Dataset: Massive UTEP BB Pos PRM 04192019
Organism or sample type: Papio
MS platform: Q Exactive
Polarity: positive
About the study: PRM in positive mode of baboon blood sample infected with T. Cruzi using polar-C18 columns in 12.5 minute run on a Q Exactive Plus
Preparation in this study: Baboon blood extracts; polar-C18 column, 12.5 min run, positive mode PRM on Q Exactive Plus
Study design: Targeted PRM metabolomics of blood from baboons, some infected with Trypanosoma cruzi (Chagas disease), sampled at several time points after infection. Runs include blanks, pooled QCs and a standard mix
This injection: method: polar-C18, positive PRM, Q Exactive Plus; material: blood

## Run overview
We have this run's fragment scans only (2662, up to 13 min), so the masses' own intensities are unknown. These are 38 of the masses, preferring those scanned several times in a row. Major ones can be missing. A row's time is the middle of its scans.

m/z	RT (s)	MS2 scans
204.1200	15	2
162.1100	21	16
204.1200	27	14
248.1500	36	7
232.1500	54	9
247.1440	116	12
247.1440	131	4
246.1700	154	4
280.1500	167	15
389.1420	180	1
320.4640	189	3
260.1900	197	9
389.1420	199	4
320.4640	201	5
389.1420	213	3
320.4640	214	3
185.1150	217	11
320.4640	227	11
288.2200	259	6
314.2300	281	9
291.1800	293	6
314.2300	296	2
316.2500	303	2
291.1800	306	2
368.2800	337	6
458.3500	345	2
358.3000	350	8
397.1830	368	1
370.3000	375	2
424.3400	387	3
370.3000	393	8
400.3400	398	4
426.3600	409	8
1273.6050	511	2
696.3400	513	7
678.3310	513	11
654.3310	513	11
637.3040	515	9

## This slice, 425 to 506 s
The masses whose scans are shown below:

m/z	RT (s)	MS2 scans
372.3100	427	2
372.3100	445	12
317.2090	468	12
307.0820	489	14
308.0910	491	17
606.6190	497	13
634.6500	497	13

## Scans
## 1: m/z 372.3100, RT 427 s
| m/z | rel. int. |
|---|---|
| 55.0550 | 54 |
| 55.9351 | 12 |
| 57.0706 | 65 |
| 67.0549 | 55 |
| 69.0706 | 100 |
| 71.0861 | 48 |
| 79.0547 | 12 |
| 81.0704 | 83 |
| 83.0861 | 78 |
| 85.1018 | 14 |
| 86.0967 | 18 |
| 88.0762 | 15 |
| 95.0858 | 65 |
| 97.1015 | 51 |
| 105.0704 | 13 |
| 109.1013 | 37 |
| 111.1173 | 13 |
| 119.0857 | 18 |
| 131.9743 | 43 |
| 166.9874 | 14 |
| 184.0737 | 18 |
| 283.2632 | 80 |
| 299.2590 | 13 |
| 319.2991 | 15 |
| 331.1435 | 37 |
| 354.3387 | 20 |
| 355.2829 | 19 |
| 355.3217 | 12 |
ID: Ion formula C21H42NO4+; adduct and structure open. Estimated probability 0.96.
Assigned peaks: 55.0550 = C4H7+; 57.0706 = C4H9+; 67.0549 = C5H7+; 69.0706 = C5H9+; 71.0861 = C5H11+; 79.0547 = C6H7+; 81.0704 = C6H9+; 83.0861 = C6H11+; 85.1018 = C6H13+; 86.0967 = C5H12N+; 88.0762 = C4H10NO+; 95.0858 = C7H11+; 97.1015 = C7H13+; 105.0704 = C8H9+; 109.1013 = C8H13+; 111.1173 = C8H15+; 119.0857 = C9H11+; 283.2632 = C18H35O2+ (C3H7NO2 lost); 299.2590 = C18H35O3+ (C3H7NO lost); 355.2829 = C21H39O4+ (NH3 lost)

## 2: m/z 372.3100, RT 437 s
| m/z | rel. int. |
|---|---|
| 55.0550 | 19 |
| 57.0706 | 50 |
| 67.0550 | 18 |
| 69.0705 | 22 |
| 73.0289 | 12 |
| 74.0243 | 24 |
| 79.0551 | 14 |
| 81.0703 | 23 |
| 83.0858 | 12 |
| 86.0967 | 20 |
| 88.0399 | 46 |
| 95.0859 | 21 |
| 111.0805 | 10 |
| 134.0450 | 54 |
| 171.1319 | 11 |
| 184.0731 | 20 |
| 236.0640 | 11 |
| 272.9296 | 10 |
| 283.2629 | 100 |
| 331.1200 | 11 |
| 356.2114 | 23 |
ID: Ion formula C21H42NO4+; adduct and structure open. Estimated probability 0.96.
Assigned peaks: 55.0550 = C4H7+; 57.0706 = C4H9+; 67.0550 = C5H7+; 69.0705 = C5H9+; 73.0289 = C3H5O2+; 74.0243 = C2H4NO2+; 79.0551 = C6H7+; 81.0703 = C6H9+; 83.0858 = C6H11+; 86.0967 = C5H12N+; 88.0399 = C3H6NO2+; 95.0859 = C7H11+; 111.0805 = C7H11O+; 134.0450 = C4H8NO4+; 283.2629 = C18H35O2+ (C3H7NO2 lost)

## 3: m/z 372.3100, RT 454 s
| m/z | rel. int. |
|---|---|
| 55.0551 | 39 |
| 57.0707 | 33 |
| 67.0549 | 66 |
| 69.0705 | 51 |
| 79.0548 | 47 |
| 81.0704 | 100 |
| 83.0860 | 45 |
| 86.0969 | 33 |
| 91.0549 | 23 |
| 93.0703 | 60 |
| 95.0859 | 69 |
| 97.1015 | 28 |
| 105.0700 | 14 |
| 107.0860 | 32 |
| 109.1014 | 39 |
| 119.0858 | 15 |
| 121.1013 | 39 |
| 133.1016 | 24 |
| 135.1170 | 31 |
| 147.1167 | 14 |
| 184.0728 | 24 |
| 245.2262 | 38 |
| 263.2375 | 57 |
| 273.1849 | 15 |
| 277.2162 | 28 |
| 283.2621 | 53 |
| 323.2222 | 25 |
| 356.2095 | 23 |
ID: Ion formula C21H42NO4+; adduct and structure open. Estimated probability 1.00.
Assigned peaks: 55.0551 = C4H7+; 57.0707 = C4H9+; 67.0549 = C5H7+; 69.0705 = C5H9+; 79.0548 = C6H7+; 81.0704 = C6H9+; 83.0860 = C6H11+; 91.0549 = C7H7+; 93.0703 = C7H9+; 95.0859 = C7H11+; 97.1015 = C7H13+; 105.0700 = C8H9+; 107.0860 = C8H11+; 109.1014 = C8H13+; 119.0858 = C9H11+; 121.1013 = C9H13+; 133.1016 = C10H13+; 135.1170 = C10H15+; 147.1167 = C11H15+; 245.2262 = C18H29+; 263.2375 = C18H31O+; 277.2162 = C18H29O2+; 283.2621 = C18H35O2+ (C3H7NO2 lost)

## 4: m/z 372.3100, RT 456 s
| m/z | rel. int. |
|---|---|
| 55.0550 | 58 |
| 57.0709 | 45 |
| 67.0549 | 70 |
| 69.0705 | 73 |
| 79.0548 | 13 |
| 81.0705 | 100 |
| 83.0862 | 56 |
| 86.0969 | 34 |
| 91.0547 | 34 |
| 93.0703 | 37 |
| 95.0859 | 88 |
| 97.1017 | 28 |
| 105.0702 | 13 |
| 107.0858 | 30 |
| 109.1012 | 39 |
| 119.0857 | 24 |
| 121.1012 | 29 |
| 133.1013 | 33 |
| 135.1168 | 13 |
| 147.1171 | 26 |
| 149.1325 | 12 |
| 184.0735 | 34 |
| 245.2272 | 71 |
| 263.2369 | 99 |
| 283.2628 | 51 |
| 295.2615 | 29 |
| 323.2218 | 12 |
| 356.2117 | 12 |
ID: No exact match. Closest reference: Nephromopsic acid, CCCCCCCCCCCCCC1OC(=O)C(C)C1C(=O)O ([M+CH3CN+H]+ 368.2795), shifted by +4.0313 (+H4). Ion C21H42NO4+, neutral C19H38O4. The formula is firmer than the structure.
Assigned peaks: 55.0550 = C4H7+; 57.0709 = C4H9+; 67.0549 = C5H7+; 69.0705 = C5H9+; 79.0548 = C6H7+; 81.0705 = C6H9+; 83.0862 = C6H11+; 91.0547 = C7H7+; 93.0703 = C7H9+; 95.0859 = C7H11+; 97.1017 = C7H13+; 105.0702 = C8H9+; 107.0858 = C8H11+; 109.1012 = C8H13+; 119.0857 = C9H11+; 121.1012 = C9H13+; 133.1013 = C10H13+; 135.1168 = C10H15+; 147.1171 = C11H15+; 149.1325 = C11H17+; 245.2272 = C18H29+; 263.2369 = C18H31O+; 295.2615 = C19H35O2+ (C2H7NO2 lost)

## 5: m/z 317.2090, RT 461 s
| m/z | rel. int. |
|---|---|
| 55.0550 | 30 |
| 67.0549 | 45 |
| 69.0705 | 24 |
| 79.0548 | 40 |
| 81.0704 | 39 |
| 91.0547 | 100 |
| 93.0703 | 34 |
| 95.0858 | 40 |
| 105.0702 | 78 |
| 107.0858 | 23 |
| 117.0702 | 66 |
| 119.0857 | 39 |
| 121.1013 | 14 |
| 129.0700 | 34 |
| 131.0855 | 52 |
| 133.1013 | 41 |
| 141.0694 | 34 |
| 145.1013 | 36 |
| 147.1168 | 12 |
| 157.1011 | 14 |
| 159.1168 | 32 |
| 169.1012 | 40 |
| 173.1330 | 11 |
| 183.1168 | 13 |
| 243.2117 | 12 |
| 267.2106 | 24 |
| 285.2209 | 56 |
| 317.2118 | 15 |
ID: Ion formula probably C20H29O3+. Estimated probability 0.81.
Assigned peaks: 55.0550 = C4H7+; 67.0549 = C5H7+; 69.0705 = C5H9+; 79.0548 = C6H7+; 81.0704 = C6H9+; 91.0547 = C7H7+; 93.0703 = C7H9+; 95.0858 = C7H11+; 105.0702 = C8H9+; 107.0858 = C8H11+; 117.0702 = C9H9+; 119.0857 = C9H11+; 121.1013 = C9H13+; 129.0700 = C10H9+; 131.0855 = C10H11+; 133.1013 = C10H13+; 141.0694 = C11H9+; 145.1013 = C11H13+; 147.1168 = C11H15+; 157.1011 = C12H13+; 159.1168 = C12H15+; 169.1012 = C13H13+; 173.1330 = C13H17+; 183.1168 = C14H15+; 243.2117 = C18H27+ (C2H2O3 lost); 317.2118 = C20H29O3+ (precursor)

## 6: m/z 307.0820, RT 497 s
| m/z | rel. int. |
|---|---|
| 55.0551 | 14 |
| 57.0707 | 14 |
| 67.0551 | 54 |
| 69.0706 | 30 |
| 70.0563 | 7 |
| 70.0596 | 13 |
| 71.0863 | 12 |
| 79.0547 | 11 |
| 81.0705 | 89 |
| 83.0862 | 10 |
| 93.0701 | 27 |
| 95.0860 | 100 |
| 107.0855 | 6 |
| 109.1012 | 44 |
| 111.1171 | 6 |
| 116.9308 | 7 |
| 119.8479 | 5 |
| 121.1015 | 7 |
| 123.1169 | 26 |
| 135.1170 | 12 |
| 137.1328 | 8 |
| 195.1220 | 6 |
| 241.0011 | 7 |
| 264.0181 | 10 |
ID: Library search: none. Formula candidates: C15H15O7+, score 0.66. Assuming C15H15O7+: peaks explained: 107.0855 C8H11+, 95.0860 C7H11+, 93.0701 C7H9+, 81.0705 C6H9+, 79.0547 C6H7+, 69.0706 C5H9+, 67.0551 C5H7+, 57.0707 C4H9+, 55.0551 C4H7+.

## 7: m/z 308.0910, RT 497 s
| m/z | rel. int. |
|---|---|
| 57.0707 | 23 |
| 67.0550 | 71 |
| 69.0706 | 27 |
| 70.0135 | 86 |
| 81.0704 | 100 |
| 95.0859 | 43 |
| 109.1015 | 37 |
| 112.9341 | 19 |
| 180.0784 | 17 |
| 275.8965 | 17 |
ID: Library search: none. No confident formula. Low-mass fragments fit 109.1015 C8H13+, 95.0859 C7H11+, 81.0704 C6H9+, 69.0706 C5H9+, 67.0550 C5H7+, 57.0707 C4H9+.

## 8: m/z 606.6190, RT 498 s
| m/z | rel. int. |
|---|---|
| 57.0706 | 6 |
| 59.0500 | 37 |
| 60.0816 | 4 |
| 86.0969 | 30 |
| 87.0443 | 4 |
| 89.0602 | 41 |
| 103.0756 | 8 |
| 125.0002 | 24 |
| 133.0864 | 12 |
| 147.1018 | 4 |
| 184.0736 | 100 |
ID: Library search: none. No confident formula. Low-mass fragments fit 89.0602 C4H9O2+, 86.0969 C5H12N+, 59.0500 C3H7O+, 57.0706 C4H9+. Possible markers: 89.0602 (polyethylene glycol unit).

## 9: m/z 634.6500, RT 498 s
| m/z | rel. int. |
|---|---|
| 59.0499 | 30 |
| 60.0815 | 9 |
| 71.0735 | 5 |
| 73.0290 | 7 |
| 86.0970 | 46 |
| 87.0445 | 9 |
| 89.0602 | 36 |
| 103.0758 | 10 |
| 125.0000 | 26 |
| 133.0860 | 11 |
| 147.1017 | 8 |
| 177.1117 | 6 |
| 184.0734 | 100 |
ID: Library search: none. No confident formula. Low-mass fragments fit 89.0602 C4H9O2+, 87.0445 C4H7O2+, 86.0970 C5H12N+, 73.0290 C3H5O2+, 60.0815 C3H10N+, 59.0499 C3H7O+. Possible markers: 89.0602 (polyethylene glycol unit).

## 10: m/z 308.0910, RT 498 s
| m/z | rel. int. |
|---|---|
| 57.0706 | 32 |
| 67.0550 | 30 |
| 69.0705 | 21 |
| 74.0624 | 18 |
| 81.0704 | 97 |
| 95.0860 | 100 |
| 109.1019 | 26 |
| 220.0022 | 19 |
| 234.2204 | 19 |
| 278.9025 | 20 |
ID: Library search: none. Formula candidates: C18H14NO4+, score 0.57; C10H18N3O6S+, score 0.20. Low-mass fragments fit 109.1019 C8H13+, 95.0860 C7H11+, 81.0704 C6H9+, 69.0705 C5H9+, 67.0550 C5H7+, 57.0706 C4H9+.

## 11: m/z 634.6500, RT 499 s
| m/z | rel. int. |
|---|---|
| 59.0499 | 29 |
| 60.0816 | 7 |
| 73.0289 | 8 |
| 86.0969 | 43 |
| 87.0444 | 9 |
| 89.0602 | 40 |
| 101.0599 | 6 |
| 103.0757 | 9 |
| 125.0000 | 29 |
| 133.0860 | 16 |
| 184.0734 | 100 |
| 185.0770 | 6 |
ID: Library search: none. No confident formula. Low-mass fragments fit 89.0602 C4H9O2+, 87.0444 C4H7O2+, 86.0969 C5H12N+, 73.0289 C3H5O2+, 60.0816 C3H10N+, 59.0499 C3H7O+. Possible markers: 89.0602 (polyethylene glycol unit).

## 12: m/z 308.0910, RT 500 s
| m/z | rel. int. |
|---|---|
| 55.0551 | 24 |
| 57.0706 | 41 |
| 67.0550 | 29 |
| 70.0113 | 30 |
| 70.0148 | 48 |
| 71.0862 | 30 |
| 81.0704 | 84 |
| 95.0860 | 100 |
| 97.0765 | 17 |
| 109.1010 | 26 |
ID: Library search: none. Formula candidates: C13H15ClN5O2+, score 0.32. Low-mass fragments fit 97.0765 C5H9N2+, 95.0860 C7H11+, 81.0704 C6H9+, 71.0862 C5H11+, 67.0550 C5H7+, 57.0706 C4H9+, 55.0551 C4H7+.

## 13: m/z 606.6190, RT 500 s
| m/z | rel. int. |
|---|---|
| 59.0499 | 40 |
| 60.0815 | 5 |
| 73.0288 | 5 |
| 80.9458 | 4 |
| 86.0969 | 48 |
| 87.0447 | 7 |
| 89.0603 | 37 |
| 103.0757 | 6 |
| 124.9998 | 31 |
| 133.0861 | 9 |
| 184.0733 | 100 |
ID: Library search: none. No confident formula. Low-mass fragments fit 89.0603 C4H9O2+, 87.0447 C4H7O2+, 86.0969 C5H12N+, 73.0288 C3H5O2+, 60.0815 C3H10N+, 59.0499 C3H7O+. Possible markers: 89.0603 (polyethylene glycol unit).

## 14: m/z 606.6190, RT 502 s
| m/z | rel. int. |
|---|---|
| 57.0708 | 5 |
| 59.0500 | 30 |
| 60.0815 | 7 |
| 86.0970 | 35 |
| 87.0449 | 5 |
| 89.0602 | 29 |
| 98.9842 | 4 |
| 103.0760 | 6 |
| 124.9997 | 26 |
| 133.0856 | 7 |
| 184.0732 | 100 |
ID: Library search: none. No confident formula. Low-mass fragments fit 89.0602 C4H9O2+, 86.0970 C5H12N+, 60.0815 C3H10N+, 59.0500 C3H7O+. Possible markers: 89.0602 (polyethylene glycol unit).

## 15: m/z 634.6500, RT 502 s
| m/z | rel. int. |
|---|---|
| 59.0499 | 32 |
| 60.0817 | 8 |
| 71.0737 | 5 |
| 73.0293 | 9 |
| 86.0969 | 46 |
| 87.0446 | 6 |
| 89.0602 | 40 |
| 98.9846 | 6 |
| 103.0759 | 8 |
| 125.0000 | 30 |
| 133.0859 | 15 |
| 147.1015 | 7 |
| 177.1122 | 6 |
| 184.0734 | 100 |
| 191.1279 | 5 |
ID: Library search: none. No confident formula. Low-mass fragments fit 89.0602 C4H9O2+, 87.0446 C4H7O2+, 86.0969 C5H12N+, 73.0293 C3H5O2+, 60.0817 C3H10N+, 59.0499 C3H7O+. Possible markers: 89.0602 (polyethylene glycol unit).

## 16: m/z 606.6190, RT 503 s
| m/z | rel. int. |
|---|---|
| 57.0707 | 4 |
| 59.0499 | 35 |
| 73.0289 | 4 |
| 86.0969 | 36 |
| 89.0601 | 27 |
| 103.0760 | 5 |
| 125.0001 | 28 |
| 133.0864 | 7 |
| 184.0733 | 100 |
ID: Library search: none. No confident formula. Low-mass fragments fit 89.0601 C4H9O2+, 86.0969 C5H12N+, 59.0499 C3H7O+. Possible markers: 89.0601 (polyethylene glycol unit).

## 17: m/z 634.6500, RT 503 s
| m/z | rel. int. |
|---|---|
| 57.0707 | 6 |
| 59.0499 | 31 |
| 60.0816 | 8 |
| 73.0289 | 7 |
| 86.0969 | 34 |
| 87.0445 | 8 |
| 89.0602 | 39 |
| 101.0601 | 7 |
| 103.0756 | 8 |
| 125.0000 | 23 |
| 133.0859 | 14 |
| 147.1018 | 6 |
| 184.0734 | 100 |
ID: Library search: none. No confident formula. Low-mass fragments fit 89.0602 C4H9O2+, 87.0445 C4H7O2+, 86.0969 C5H12N+, 73.0289 C3H5O2+, 60.0816 C3H10N+, 59.0499 C3H7O+, 57.0707 C4H9+. Possible markers: 89.0602 (polyethylene glycol unit).

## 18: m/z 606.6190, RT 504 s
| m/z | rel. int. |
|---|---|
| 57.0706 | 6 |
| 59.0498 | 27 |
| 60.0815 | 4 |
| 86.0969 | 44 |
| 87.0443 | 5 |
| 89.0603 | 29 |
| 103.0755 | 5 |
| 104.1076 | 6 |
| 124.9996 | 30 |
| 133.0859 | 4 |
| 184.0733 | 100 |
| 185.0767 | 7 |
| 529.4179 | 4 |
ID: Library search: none. No confident formula. Low-mass fragments fit 104.1076 C5H14NO+, 89.0603 C4H9O2+, 87.0443 C4H7O2+, 86.0969 C5H12N+, 59.0498 C3H7O+, 57.0706 C4H9+. Possible markers: 89.0603 (polyethylene glycol unit).

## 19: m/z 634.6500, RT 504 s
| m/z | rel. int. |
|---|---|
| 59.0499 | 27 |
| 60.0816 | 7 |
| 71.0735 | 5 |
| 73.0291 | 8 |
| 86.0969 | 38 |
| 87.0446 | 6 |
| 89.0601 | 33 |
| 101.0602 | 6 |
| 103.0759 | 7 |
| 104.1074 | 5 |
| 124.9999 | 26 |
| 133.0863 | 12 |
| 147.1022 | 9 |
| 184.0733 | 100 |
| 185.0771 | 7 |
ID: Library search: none. No confident formula. Low-mass fragments fit 104.1074 C5H14NO+, 89.0601 C4H9O2+, 87.0446 C4H7O2+, 86.0969 C5H12N+, 73.0291 C3H5O2+, 60.0816 C3H10N+, 59.0499 C3H7O+. Possible markers: 89.0601 (polyethylene glycol unit).

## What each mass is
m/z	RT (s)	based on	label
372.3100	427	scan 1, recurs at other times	C21H42NO4+ (perhaps background, or a peak's tail)
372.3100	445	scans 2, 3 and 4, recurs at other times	probably C19H38O4 [M+CH3CN+H]+ (perhaps background, or a peak's tail)
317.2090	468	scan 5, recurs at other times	tentatively C20H29O3+ (perhaps background, or a peak's tail)
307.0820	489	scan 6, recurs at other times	not assigned (perhaps background, or a peak's tail)
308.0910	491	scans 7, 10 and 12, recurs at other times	not assigned (perhaps background, or a peak's tail)
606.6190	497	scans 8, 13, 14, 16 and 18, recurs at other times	not assigned (perhaps background, or a peak's tail)
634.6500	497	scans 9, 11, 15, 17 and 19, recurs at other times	not assigned (perhaps background, or a peak's tail)